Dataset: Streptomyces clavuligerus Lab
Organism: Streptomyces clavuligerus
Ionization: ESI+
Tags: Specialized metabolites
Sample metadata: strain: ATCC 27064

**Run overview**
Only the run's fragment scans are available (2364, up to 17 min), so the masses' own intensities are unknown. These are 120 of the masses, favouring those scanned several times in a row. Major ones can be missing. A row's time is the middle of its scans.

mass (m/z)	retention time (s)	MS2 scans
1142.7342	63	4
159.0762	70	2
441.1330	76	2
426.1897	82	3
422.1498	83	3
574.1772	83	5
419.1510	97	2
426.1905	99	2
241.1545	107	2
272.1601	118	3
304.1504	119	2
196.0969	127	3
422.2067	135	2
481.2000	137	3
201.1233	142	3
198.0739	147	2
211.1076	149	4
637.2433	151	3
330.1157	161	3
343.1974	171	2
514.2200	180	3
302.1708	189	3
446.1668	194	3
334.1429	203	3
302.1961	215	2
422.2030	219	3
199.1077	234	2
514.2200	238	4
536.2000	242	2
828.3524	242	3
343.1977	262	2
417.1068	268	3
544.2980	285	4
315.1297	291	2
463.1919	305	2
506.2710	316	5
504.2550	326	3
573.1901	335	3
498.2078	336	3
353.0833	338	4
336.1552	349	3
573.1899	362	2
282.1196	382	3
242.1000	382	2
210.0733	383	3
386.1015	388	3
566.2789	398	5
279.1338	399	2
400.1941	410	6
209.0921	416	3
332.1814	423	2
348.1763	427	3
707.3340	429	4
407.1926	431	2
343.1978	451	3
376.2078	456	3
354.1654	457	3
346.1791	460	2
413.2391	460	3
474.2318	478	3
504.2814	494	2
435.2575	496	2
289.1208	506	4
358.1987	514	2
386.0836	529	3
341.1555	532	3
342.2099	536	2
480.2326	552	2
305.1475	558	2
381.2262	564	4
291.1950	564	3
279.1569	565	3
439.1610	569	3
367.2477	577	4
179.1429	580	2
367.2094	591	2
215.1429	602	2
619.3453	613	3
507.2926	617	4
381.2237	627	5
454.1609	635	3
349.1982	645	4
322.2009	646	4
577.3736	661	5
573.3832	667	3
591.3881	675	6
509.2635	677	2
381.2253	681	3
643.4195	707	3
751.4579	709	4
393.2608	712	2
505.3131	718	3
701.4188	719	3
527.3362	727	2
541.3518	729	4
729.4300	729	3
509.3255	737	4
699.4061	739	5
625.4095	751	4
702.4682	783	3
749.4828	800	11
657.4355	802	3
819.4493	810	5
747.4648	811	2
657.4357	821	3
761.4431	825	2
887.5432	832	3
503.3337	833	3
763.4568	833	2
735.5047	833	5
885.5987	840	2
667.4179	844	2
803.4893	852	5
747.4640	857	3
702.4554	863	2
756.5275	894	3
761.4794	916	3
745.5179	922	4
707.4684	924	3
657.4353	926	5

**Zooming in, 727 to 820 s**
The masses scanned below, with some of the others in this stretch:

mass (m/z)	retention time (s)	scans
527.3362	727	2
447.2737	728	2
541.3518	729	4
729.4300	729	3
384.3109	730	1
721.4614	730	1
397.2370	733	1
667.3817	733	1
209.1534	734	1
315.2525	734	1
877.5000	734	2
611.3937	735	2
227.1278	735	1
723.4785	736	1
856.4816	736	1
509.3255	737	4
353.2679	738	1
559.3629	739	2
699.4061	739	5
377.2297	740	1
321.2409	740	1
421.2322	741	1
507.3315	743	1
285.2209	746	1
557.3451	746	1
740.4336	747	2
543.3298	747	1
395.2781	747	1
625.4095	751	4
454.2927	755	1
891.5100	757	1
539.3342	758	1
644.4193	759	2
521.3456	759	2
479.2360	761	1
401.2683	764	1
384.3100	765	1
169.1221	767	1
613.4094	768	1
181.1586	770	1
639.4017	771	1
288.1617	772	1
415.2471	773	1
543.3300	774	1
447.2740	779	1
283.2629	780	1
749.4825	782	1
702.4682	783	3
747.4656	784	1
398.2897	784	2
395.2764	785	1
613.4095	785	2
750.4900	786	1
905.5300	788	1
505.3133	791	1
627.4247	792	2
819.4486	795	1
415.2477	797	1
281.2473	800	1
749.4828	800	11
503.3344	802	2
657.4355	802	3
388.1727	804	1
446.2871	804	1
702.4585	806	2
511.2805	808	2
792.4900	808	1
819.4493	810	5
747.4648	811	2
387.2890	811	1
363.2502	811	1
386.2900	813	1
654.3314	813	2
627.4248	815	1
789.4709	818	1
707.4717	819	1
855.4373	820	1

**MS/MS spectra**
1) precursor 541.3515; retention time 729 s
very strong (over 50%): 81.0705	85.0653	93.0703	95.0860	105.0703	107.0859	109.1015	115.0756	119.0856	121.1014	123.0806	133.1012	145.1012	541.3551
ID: C33H49O6+; most likely C33H48O6 as [M+H]+. No structure assigned.
Peaks: 81.0705 C6H9+; 85.0653 C5H9O+; 93.0703 C7H9+; 95.0860 C7H11+; 105.0703 C8H9+; 107.0859 C8H11+; 109.1015 C8H13+; 115.0756 C6H11O2+; 119.0856 C9H11+; 121.1014 C9H13+; 123.0806 C8H11O+; 133.1012 C10H13+; 145.1012 C11H13+; 541.3551 precursor
Possible structures for C33H48O6 [M+H]+ (probability): Leptomycin, CCC(C=CC1OC(=O)C=CC1C)=CC(C)CC=CC(C)=CC(C)C(=O)C(C)C(O)C(C)CC(C)=CC(=O)O: 0.19; other: 0.81

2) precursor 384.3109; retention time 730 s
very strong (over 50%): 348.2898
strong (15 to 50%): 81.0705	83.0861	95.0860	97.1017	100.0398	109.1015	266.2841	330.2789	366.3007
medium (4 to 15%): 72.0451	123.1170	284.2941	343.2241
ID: Composition C22H42NO4+; not identified further. Likely class: Fatty Acyls.
Peaks: 72.0451 C3H6NO+; 81.0705 C6H9+; 83.0861 C6H11+; 95.0860 C7H11+; 97.1017 C7H13+; 100.0398 C4H6NO2+; 109.1015 C8H13+; 123.1170 C9H15+; 266.2841 C18H36N+ (C4H6O4 lost); 330.2789 C22H36NO+ (3 H2O lost); 348.2898 C22H38NO2+ (2 H2O lost); 366.3007 C22H40NO3+ (H2O lost)

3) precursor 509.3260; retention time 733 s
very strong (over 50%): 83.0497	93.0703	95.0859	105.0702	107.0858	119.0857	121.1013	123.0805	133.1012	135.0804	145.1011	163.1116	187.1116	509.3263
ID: Tentative composition C32H45O5+.
Peaks: 83.0497 C5H7O+; 93.0703 C7H9+; 95.0859 C7H11+; 105.0702 C8H9+; 107.0858 C8H11+; 119.0857 C9H11+; 121.1013 C9H13+; 123.0805 C8H11O+; 133.1012 C10H13+; 135.0804 C9H11O+; 145.1011 C11H13+; 163.1116 C11H15O+; 187.1116 C13H15O+; 509.3263 precursor

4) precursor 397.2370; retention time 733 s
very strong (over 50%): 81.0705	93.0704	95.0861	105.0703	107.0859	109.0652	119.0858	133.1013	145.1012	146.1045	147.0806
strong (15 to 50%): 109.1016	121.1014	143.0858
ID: Tentative composition C25H33O4+. Another ion of the same compound would help confirm this.
Peaks: 81.0705 C6H9+; 93.0704 C7H9+; 95.0861 C7H11+; 105.0703 C8H9+; 107.0859 C8H11+; 109.0652 C7H9O+; 109.1016 C8H13+; 119.0858 C9H11+; 121.1014 C9H13+; 133.1013 C10H13+; 143.0858 C11H11+; 145.1012 C11H13+; 147.0806 C10H11O+

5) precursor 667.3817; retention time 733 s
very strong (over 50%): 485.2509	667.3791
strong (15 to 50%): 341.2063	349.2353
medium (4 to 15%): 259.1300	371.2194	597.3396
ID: C37H56NaO9+; most likely C37H56O9 as [M+Na]+. No structure assigned.
Peaks: 259.1300 C14H20NaO3+; 349.2353 C19H34NaO4+; 371.2194 C21H32NaO4+; 485.2509 C26H38NaO7+ (C11H18O2 lost); 597.3396 C33H50NaO8+ (C4H6O lost); 667.3791 precursor

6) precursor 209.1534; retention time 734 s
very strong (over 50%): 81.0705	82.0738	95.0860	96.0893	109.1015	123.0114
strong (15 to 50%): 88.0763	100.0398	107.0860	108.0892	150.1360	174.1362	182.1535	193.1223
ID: By mass alone: 109.1015 C8H13+, 107.0860 C8H11+, 95.0860 C7H11+, 81.0705 C6H9+.

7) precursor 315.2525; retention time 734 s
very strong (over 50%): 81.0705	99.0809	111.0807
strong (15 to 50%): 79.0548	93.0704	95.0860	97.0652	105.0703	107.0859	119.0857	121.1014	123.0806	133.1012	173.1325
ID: C18H35O4+; most likely C18H34O4 as [M+H]+. No structure assigned.
Peaks: 79.0548 C6H7+; 81.0705 C6H9+; 93.0704 C7H9+; 95.0860 C7H11+; 97.0652 C6H9O+; 99.0809 C6H11O+; 105.0703 C8H9+; 107.0859 C8H11+; 111.0807 C7H11O+; 119.0857 C9H11+; 121.1014 C9H13+; 123.0806 C8H11O+; 133.1012 C10H13+; 173.1325 C13H17+

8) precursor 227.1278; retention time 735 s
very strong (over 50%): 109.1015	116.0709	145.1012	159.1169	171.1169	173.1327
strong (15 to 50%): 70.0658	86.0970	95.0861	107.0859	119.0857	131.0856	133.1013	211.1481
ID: Precursor loses C5H8O4 to 95.0861. By mass alone: 173.1327 C13H17+, 159.1169 C12H15+, 133.1013 C10H13+, 119.0857 C9H11+, 109.1015 C8H13+, 107.0859 C8H11+, 95.0861 C7H11+, 86.0970 C5H12N+. Commonly read as 86.0970 (leucine or isoleucine immonium), though other structures fit.

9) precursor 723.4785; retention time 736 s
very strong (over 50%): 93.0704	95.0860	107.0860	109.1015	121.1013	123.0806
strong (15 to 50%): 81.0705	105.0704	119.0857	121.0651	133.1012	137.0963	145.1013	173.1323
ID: By mass alone: 173.1323 C13H17+, 145.1013 C11H13+, 137.0963 C9H13O+, 133.1012 C10H13+, 123.0806 C8H11O+, 121.1013 C9H13+, 121.0651 C8H9O+, 119.0857 C9H11+, 109.1015 C8H13+, 107.0860 C8H11+, 105.0704 C8H9+, 95.0860 C7H11+, 93.0704 C7H9+, 81.0705 C6H9+. Formula candidates: C39H67N2O10+, score 0.37.

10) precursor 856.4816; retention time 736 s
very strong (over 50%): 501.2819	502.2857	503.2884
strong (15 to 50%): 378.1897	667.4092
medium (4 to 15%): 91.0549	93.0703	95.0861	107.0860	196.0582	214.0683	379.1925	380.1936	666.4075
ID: Tentative composition C45H71NNaO13+.
Peaks: 91.0549 C7H7+; 93.0703 C7H9+; 95.0861 C7H11+; 107.0860 C8H11+; 196.0582 C7H11NNaO4+; 214.0683 C7H13NNaO5+; 378.1897 C18H29NNaO6+; 501.2819 C27H42NaO7+; 502.2857 C21H44NO12+; 503.2884 C28H41NO7+•; 666.4075 C32H60NO13+ (C13H11Na lost); 667.4092 C39H57NO8+•
Possible structures for C45H71NO13 [M+Na]+ (probability): CC=CC1OC(O)(C(C)C(O)C(C)C2OC(=O)C(OC)=CC(C)=CC(C)C(O)C(CC)C=C(C)CC(C)=CC=CC2O)CC(OC2CC(O)C(OC(N)=O)C(C)O2)C1C (in silico): 0.07; CC=CC1OC(O)(C(C)C(O)C(C)C2OC(=O)C(OC)=CC(C)=CC(C)C(O)C(C)C=C(C)CC(C)=CC=CC2OC)CC(OC2CC(O)C(OC(N)=O)C(C)O2)C1C (in silico): 0.05; other: 0.88

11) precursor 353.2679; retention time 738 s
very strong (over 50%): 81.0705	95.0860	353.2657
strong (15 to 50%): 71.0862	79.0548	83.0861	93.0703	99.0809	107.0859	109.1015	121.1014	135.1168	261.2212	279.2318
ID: C21H36O4, [M+H]+: MG 18:3 or an isomer (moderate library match).
Peaks: 79.0548 C6H7+; 81.0705 C6H9+; 83.0861 C6H11+; 93.0703 C7H9+; 95.0860 C7H11+; 99.0809 C6H11O+; 107.0859 C8H11+; 109.1015 C8H13+; 121.1014 C9H13+; 135.1168 C10H15+; 261.2212 C18H29O+ (C3H8O3 lost); 353.2657 precursor

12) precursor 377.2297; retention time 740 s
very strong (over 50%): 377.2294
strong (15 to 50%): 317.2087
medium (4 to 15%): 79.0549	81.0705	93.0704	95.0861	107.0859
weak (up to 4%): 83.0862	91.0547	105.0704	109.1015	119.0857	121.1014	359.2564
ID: C20H34NaO5+; most likely C20H34O5 as [M+Na]+. No structure assigned.
Peaks: 79.0549 C6H7+; 81.0705 C6H9+; 83.0862 C6H11+; 91.0547 C7H7+; 93.0704 C7H9+; 95.0861 C7H11+; 105.0704 C8H9+; 107.0859 C8H11+; 109.1015 C8H13+; 119.0857 C9H11+; 121.1014 C9H13+; 317.2087 C18H30NaO3+ (C2H4O2 lost); 377.2294 precursor

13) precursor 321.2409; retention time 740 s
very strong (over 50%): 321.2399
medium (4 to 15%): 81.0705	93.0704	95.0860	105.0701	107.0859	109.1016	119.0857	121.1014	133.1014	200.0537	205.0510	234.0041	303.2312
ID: Precursor loses H2O to 303.2312. By mass alone: 133.1014 C10H13+, 121.1014 C9H13+, 119.0857 C9H11+, 109.1016 C8H13+, 107.0859 C8H11+, 105.0701 C8H9+, 95.0860 C7H11+, 93.0704 C7H9+, 81.0705 C6H9+.

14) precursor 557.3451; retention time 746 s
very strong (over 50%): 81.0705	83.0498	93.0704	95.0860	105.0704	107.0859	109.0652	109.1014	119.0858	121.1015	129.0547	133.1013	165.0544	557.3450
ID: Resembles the [M+H]+ spectrum of Enoxolone (CC1(C(=O)O)CCC2(C)CCC3(C)C(=C2C1)CC(=O)C1C2(C)CCC(O)C(C)(C)C2CCC13C, m/z 471.3469); the precursor differs by +C3H2O3. Ion C33H49O7+, neutral C33H48O7. The scaffold is a hypothesis.
Peaks: 81.0705 C6H9+; 83.0498 C5H7O+; 93.0704 C7H9+; 95.0860 C7H11+; 105.0704 C8H9+; 107.0859 C8H11+; 109.0652 C7H9O+; 109.1014 C8H13+; 119.0858 C9H11+; 121.1015 C9H13+; 133.1013 C10H13+; 165.0544 C9H9O3+; 557.3450 precursor

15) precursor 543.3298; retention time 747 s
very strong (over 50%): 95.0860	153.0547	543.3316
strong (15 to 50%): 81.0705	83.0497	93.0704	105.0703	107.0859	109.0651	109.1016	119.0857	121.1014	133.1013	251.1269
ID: C32H47O7+; most likely C32H46O7 as [M+H]+. No structure assigned.
Peaks: 81.0705 C6H9+; 83.0497 C5H7O+; 93.0704 C7H9+; 95.0860 C7H11+; 105.0703 C8H9+; 107.0859 C8H11+; 109.0651 C7H9O+; 109.1016 C8H13+; 119.0857 C9H11+; 121.1014 C9H13+; 133.1013 C10H13+; 153.0547 C8H9O3+; 543.3316 precursor

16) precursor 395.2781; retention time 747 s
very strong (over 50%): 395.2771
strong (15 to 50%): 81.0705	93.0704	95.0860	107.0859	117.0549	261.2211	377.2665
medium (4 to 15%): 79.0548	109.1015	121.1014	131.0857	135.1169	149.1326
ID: By mass alone: 149.1326 C11H17+, 135.1169 C10H15+, 131.0857 C10H11+, 121.1014 C9H13+, 117.0549 C5H9O3+, 109.1015 C8H13+, 107.0859 C8H11+, 95.0860 C7H11+, 93.0704 C7H9+, 81.0705 C6H9+, 79.0548 C6H7+.

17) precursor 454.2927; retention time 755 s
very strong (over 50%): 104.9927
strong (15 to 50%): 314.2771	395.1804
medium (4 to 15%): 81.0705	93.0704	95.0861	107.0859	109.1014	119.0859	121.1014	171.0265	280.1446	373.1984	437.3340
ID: Tentative composition C21H45NO7P+. Much of the strong signal is not assigned to this ion.

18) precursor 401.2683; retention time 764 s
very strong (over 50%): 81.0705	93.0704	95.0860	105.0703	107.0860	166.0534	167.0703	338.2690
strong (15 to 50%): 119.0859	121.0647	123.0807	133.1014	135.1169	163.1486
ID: C25H37O4+; most likely C25H36O4 as [M+H]+. No structure assigned.
Peaks: 81.0705 C6H9+; 93.0704 C7H9+; 95.0860 C7H11+; 105.0703 C8H9+; 107.0860 C8H11+; 119.0859 C9H11+; 121.0647 C8H9O+; 123.0807 C8H11O+; 133.1014 C10H13+; 135.1169 C10H15+; 163.1486 C12H19+; 167.0703 C9H11O3+

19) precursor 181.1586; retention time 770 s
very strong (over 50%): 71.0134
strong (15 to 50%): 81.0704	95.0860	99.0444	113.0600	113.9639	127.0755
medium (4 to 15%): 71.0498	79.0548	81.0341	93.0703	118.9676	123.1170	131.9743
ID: Tentative composition C12H21O+. Much of the strong signal is not assigned to this ion.

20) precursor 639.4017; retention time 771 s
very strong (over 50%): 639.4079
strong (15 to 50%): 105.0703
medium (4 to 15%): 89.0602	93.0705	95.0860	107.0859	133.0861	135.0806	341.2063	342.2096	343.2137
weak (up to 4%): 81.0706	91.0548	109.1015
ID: By mass alone: 135.0806 C9H11O+, 133.0861 C6H13O3+, 109.1015 C8H13+, 107.0859 C8H11+, 105.0703 C8H9+, 95.0860 C7H11+, 93.0705 C7H9+, 91.0548 C7H7+, 89.0602 C4H9O2+. Commonly read as 89.0602 (polyethylene glycol unit), though other structures fit.

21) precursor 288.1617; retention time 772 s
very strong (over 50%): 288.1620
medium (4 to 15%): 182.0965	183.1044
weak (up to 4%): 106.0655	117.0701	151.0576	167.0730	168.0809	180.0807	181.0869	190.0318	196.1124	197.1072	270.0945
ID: By mass alone: 106.0655 C7H8N+.

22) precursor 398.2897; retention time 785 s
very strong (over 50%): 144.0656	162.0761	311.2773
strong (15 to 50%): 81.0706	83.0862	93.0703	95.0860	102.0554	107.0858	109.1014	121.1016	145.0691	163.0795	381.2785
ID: C22H40NO5+; most likely C22H39NO5 as [M+H]+. No structure assigned.
Peaks: 81.0706 C6H9+; 83.0862 C6H11+; 93.0703 C7H9+; 95.0860 C7H11+; 102.0554 C4H8NO2+; 107.0858 C8H11+; 109.1014 C8H13+; 121.1016 C9H13+; 144.0656 C6H10NO3+; 162.0761 C6H12NO4+

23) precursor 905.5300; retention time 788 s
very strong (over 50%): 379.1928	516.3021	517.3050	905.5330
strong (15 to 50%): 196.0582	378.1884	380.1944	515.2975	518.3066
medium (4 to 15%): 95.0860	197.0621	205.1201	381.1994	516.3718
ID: By mass alone: 95.0860 C7H11+.

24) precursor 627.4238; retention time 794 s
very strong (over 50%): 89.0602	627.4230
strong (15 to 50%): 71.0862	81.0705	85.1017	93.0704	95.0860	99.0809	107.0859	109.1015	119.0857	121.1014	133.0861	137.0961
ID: By mass alone: 137.0961 C9H13O+, 133.0861 C6H13O3+, 121.1014 C9H13+, 119.0857 C9H11+, 109.1015 C8H13+, 107.0859 C8H11+, 99.0809 C6H11O+, 95.0860 C7H11+, 93.0704 C7H9+, 89.0602 C4H9O2+, 85.1017 C6H13+, 81.0705 C6H9+. Commonly read as 133.0861 (polyethylene glycol unit), 89.0602 (polyethylene glycol unit), though other structures fit. Formula candidates: C31H64O10P+, score 0.11.

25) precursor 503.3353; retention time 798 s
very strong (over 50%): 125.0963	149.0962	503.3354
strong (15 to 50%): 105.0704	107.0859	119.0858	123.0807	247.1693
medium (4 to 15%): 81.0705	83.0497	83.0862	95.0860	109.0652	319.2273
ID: By mass alone: 149.0962 C10H13O+, 125.0963 C8H13O+, 123.0807 C8H11O+, 119.0858 C9H11+, 109.0652 C7H9O+, 107.0859 C8H11+, 105.0704 C8H9+, 95.0860 C7H11+, 83.0862 C6H11+, 83.0497 C5H7O+. Formula candidates: C30H47O6+, score 0.32.

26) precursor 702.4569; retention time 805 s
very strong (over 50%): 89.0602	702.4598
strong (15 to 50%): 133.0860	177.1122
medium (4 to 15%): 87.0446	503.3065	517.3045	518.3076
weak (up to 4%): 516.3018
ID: By mass alone: 133.0860 C6H13O3+, 89.0602 C4H9O2+, 87.0446 C4H7O2+. Commonly read as 133.0860 (polyethylene glycol unit), 89.0602 (polyethylene glycol unit), though other structures fit.

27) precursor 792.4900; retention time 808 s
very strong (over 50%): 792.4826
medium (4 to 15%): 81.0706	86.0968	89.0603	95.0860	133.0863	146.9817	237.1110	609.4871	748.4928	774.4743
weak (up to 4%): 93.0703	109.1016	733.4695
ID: By mass alone: 133.0863 C6H13O3+, 109.1016 C8H13+, 95.0860 C7H11+, 93.0703 C7H9+, 89.0603 C4H9O2+, 86.0968 C5H12N+. Commonly read as 133.0863 (polyethylene glycol unit), 89.0603 (polyethylene glycol unit), though other structures fit.

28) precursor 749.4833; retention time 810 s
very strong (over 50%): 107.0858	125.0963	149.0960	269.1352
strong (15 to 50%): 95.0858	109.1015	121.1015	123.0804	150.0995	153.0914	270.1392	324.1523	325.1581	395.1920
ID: Composition C42H69O11+; not identified further. A better scan would help confirm this.
Peaks: 95.0858 C7H11+; 107.0858 C8H11+; 109.1015 C8H13+; 121.1015 C9H13+; 123.0804 C8H11O+; 125.0963 C8H13O+; 149.0960 C10H13O+; 153.0914 C9H13O2+; 324.1523 C24H20O+•; 325.1581 C24H21O+; 395.1920 C17H31O10+

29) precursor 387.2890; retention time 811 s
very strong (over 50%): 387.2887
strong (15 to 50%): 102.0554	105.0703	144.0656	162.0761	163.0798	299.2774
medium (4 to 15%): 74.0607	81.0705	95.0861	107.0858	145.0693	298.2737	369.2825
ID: Tentative composition C25H39O3+. Much of the strong signal is not assigned to this ion.

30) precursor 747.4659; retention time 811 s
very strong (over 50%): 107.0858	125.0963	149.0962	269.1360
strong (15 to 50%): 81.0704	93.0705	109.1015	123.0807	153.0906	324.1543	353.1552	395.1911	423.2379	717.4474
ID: By mass alone: 149.0962 C10H13O+, 125.0963 C8H13O+, 123.0807 C8H11O+, 109.1015 C8H13+, 107.0858 C8H11+, 93.0705 C7H9+, 81.0704 C6H9+.

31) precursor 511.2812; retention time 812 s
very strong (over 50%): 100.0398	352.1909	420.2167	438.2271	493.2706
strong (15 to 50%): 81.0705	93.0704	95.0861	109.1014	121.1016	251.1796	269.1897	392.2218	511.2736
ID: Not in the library, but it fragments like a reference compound (CC(=O)C1C(C)CC2C1C=CC1C3CC=CC(=O)NCCC(O)c4[nH]c(O)c(c4O)C(=O)C=CC3CC12) offset by +2.0157 = +H2. Likely C29H38N2O6, observed as [M+H]+. The formula is firmer than the structure.
Peaks: 81.0705 C6H9+; 93.0704 C7H9+; 95.0861 C7H11+; 100.0398 C4H6NO2+; 109.1014 C8H13+; 121.1016 C9H13+; 251.1796 C19H23+; 269.1897 C19H25O+; 392.2218 C25H30NO3+ (C4H9NO3 lost); 420.2167 C26H30NO4+ (C3H9NO2 lost); 438.2271 C26H32NO5+ (C3H7NO lost); 493.2706 C29H37N2O5+ (H2O lost)

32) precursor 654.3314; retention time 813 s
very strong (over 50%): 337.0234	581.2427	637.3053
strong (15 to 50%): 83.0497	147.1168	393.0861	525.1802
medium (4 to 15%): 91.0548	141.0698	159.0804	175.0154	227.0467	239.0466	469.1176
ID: Tentatively CC(C)(C)c1ccc(OP2(=O)OCC3(CO2)COP(=O)(Oc2ccc(C(C)(C)C)cc2C(C)(C)C)OC3)c(C(C)(C)C)c1 (C33H50O8P2, [M+NH4]+).
Peaks: 83.0497 C5H7O+; 91.0548 C7H7+; 141.0698 C11H9+; 147.1168 C11H15+; 159.0804 C11H11O+; 175.0154 C6H8O4P+; 227.0467 C10H12O4P+; 239.0466 C11H12O4P+; 337.0234 C11H15O8P2+; 393.0861 C15H23O8P2+; 469.1176 C21H27O8P2+ (C12H27N lost); 525.1802 C25H35O8P2+ (C8H19N lost); 581.2427 C29H43O8P2+ (C4H11N lost); 637.3053 C33H51O8P2+ (NH3 lost)
Possible structures for C33H50O8P2 [M+NH4]+ (probability): CC(C)(C)c1ccc(OP2(=O)OCC3(CO2)COP(=O)(Oc2ccc(C(C)(C)C)cc2C(C)(C)C)OC3)c(C(C)(C)C)c1: 0.51; other: 0.49

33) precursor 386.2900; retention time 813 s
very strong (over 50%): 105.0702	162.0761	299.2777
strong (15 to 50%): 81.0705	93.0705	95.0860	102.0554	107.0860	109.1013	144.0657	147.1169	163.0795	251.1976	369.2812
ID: Tentative composition C21H40NO5+.
Peaks: 81.0705 C6H9+; 93.0705 C7H9+; 95.0860 C7H11+; 102.0554 C4H8NO2+; 105.0702 C8H9+; 107.0860 C8H11+; 109.1013 C8H13+; 144.0657 C6H10NO3+; 147.1169 C11H15+; 162.0761 C6H12NO4+

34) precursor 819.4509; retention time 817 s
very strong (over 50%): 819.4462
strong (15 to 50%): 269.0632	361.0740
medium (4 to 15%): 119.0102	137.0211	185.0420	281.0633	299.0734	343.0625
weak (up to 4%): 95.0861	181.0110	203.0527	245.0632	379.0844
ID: C42H68NaO14+; most likely C42H68O14 as [M+Na]+. No structure assigned. Likely class: Prenol lipids.
Peaks: 95.0861 C7H11+; 119.0102 C5H4NaO2+; 137.0211 C5H6NaO3+; 181.0110 C6H6NaO5+; 185.0420 C6H10NaO5+; 203.0527 C6H12NaO6+; 245.0632 C8H14NaO7+; 269.0632 C10H14NaO7+; 281.0633 C11H14NaO7+; 299.0734 C11H16NaO8+; 361.0740 C12H18NaO11+; 379.0844 C12H20NaO12+; 819.4462 precursor
Possible structures for C42H68O14 [M+Na]+ (probability): Soyasaponin III, CC1(C)CC(O)C2(C)CCC3(C)C(=CCC4C5(C)CCC(OC6OC(C(=O)O)C(O)C(O)C6OC6OC(CO)C(O)C(O)C6O)C(C)(CO)C5CCC43C)C2C1: 0.47; CC1(C)CCC2(CO)C(O)CC3(C)C(=CCC4C5(C)CCC(OC6OC(C(=O)O)C(O)C(O)C6OC6OC(CO)C(O)C(O)C6O)C(C)(C)C5CCC43C)C2C1: 0.05; CC1(C)CCC2(C(=O)O)CCC3(C)C(CCC4C5(C)CCCC(C)(OC6OC(C(=O)O)C(O)C(O)C6OC6OC(CO)C(O)C(O)C6O)C5CCC43C)C2(C)C1: 0.04; other: 0.44

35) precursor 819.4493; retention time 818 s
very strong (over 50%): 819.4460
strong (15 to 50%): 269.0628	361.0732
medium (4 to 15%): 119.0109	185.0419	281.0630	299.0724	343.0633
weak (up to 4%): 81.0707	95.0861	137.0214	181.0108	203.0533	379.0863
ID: By mass alone: 95.0861 C7H11+.

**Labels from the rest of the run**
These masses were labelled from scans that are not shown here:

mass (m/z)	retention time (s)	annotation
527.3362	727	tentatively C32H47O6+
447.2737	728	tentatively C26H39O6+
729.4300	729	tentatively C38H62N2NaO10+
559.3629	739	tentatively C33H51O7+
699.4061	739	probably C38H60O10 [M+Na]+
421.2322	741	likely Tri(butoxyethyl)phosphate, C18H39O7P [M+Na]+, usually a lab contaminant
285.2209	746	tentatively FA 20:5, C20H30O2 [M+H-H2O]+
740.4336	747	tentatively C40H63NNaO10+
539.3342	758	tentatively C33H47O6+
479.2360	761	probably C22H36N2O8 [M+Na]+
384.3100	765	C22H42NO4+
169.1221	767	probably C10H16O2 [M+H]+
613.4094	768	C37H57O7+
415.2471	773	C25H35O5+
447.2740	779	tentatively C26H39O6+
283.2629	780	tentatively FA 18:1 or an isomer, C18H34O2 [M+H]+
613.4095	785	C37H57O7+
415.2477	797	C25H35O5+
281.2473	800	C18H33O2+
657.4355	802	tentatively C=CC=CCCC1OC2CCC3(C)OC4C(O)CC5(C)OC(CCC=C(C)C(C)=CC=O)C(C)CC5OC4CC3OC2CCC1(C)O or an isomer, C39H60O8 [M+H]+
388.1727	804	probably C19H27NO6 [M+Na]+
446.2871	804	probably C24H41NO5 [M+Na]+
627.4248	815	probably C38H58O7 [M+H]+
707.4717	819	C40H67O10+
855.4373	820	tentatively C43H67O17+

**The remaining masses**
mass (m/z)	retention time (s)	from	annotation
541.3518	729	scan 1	probably C33H48O6 [M+H]+
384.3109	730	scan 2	C22H42NO4+
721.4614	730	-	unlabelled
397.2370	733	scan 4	tentatively C25H33O4+
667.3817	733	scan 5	probably C37H56O9 [M+Na]+
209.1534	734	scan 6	unlabelled
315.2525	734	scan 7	probably C18H34O4 [M+H]+
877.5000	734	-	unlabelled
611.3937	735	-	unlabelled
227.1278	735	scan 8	unlabelled
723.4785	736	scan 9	unlabelled
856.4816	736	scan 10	tentatively C45H71NNaO13+
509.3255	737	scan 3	tentatively C32H45O5+
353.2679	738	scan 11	tentatively MG 18:3 or an isomer, C21H36O4 [M+H]+
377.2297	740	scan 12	probably C20H34O5 [M+Na]+
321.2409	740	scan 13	unlabelled
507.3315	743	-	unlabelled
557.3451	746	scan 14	probably C33H48O7 [M+H]+
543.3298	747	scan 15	probably C32H46O7 [M+H]+
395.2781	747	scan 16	unlabelled
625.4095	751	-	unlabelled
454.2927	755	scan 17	tentatively C21H45NO7P+ (the spectrum may be mixed)
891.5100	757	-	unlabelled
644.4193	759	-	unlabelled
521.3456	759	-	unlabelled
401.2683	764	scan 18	probably C25H36O4 [M+H]+
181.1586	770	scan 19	tentatively C12H21O+ (the spectrum may be mixed)
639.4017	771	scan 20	unlabelled
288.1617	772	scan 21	unlabelled
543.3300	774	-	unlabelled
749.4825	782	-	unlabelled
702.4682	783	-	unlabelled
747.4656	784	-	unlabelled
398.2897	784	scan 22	probably C22H39NO5 [M+H]+
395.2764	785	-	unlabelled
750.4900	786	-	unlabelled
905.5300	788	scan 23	unlabelled
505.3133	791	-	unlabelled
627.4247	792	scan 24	unlabelled
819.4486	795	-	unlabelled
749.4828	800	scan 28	probably C42H69O11+
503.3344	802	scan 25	unlabelled
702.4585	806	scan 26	unlabelled
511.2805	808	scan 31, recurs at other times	probably C29H38N2O6 [M+H]+ (perhaps background, or a peak's tail)
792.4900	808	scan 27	unlabelled
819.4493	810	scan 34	probably C42H68O14 [M+Na]+
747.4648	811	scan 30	unlabelled
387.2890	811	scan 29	tentatively C25H39O3+ (the spectrum may be mixed)
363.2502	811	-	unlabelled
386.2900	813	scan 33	tentatively C21H40NO5+
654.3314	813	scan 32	tentatively CC(C)(C)c1ccc(OP2(=O)OCC3(CO2)COP(=O)(Oc2ccc(C(C)(C)C)cc2C(C)(C)C)OC3)c(C(C)(C)C)c1, C33H50O8P2 [M+NH4]+, usually a lab contaminant
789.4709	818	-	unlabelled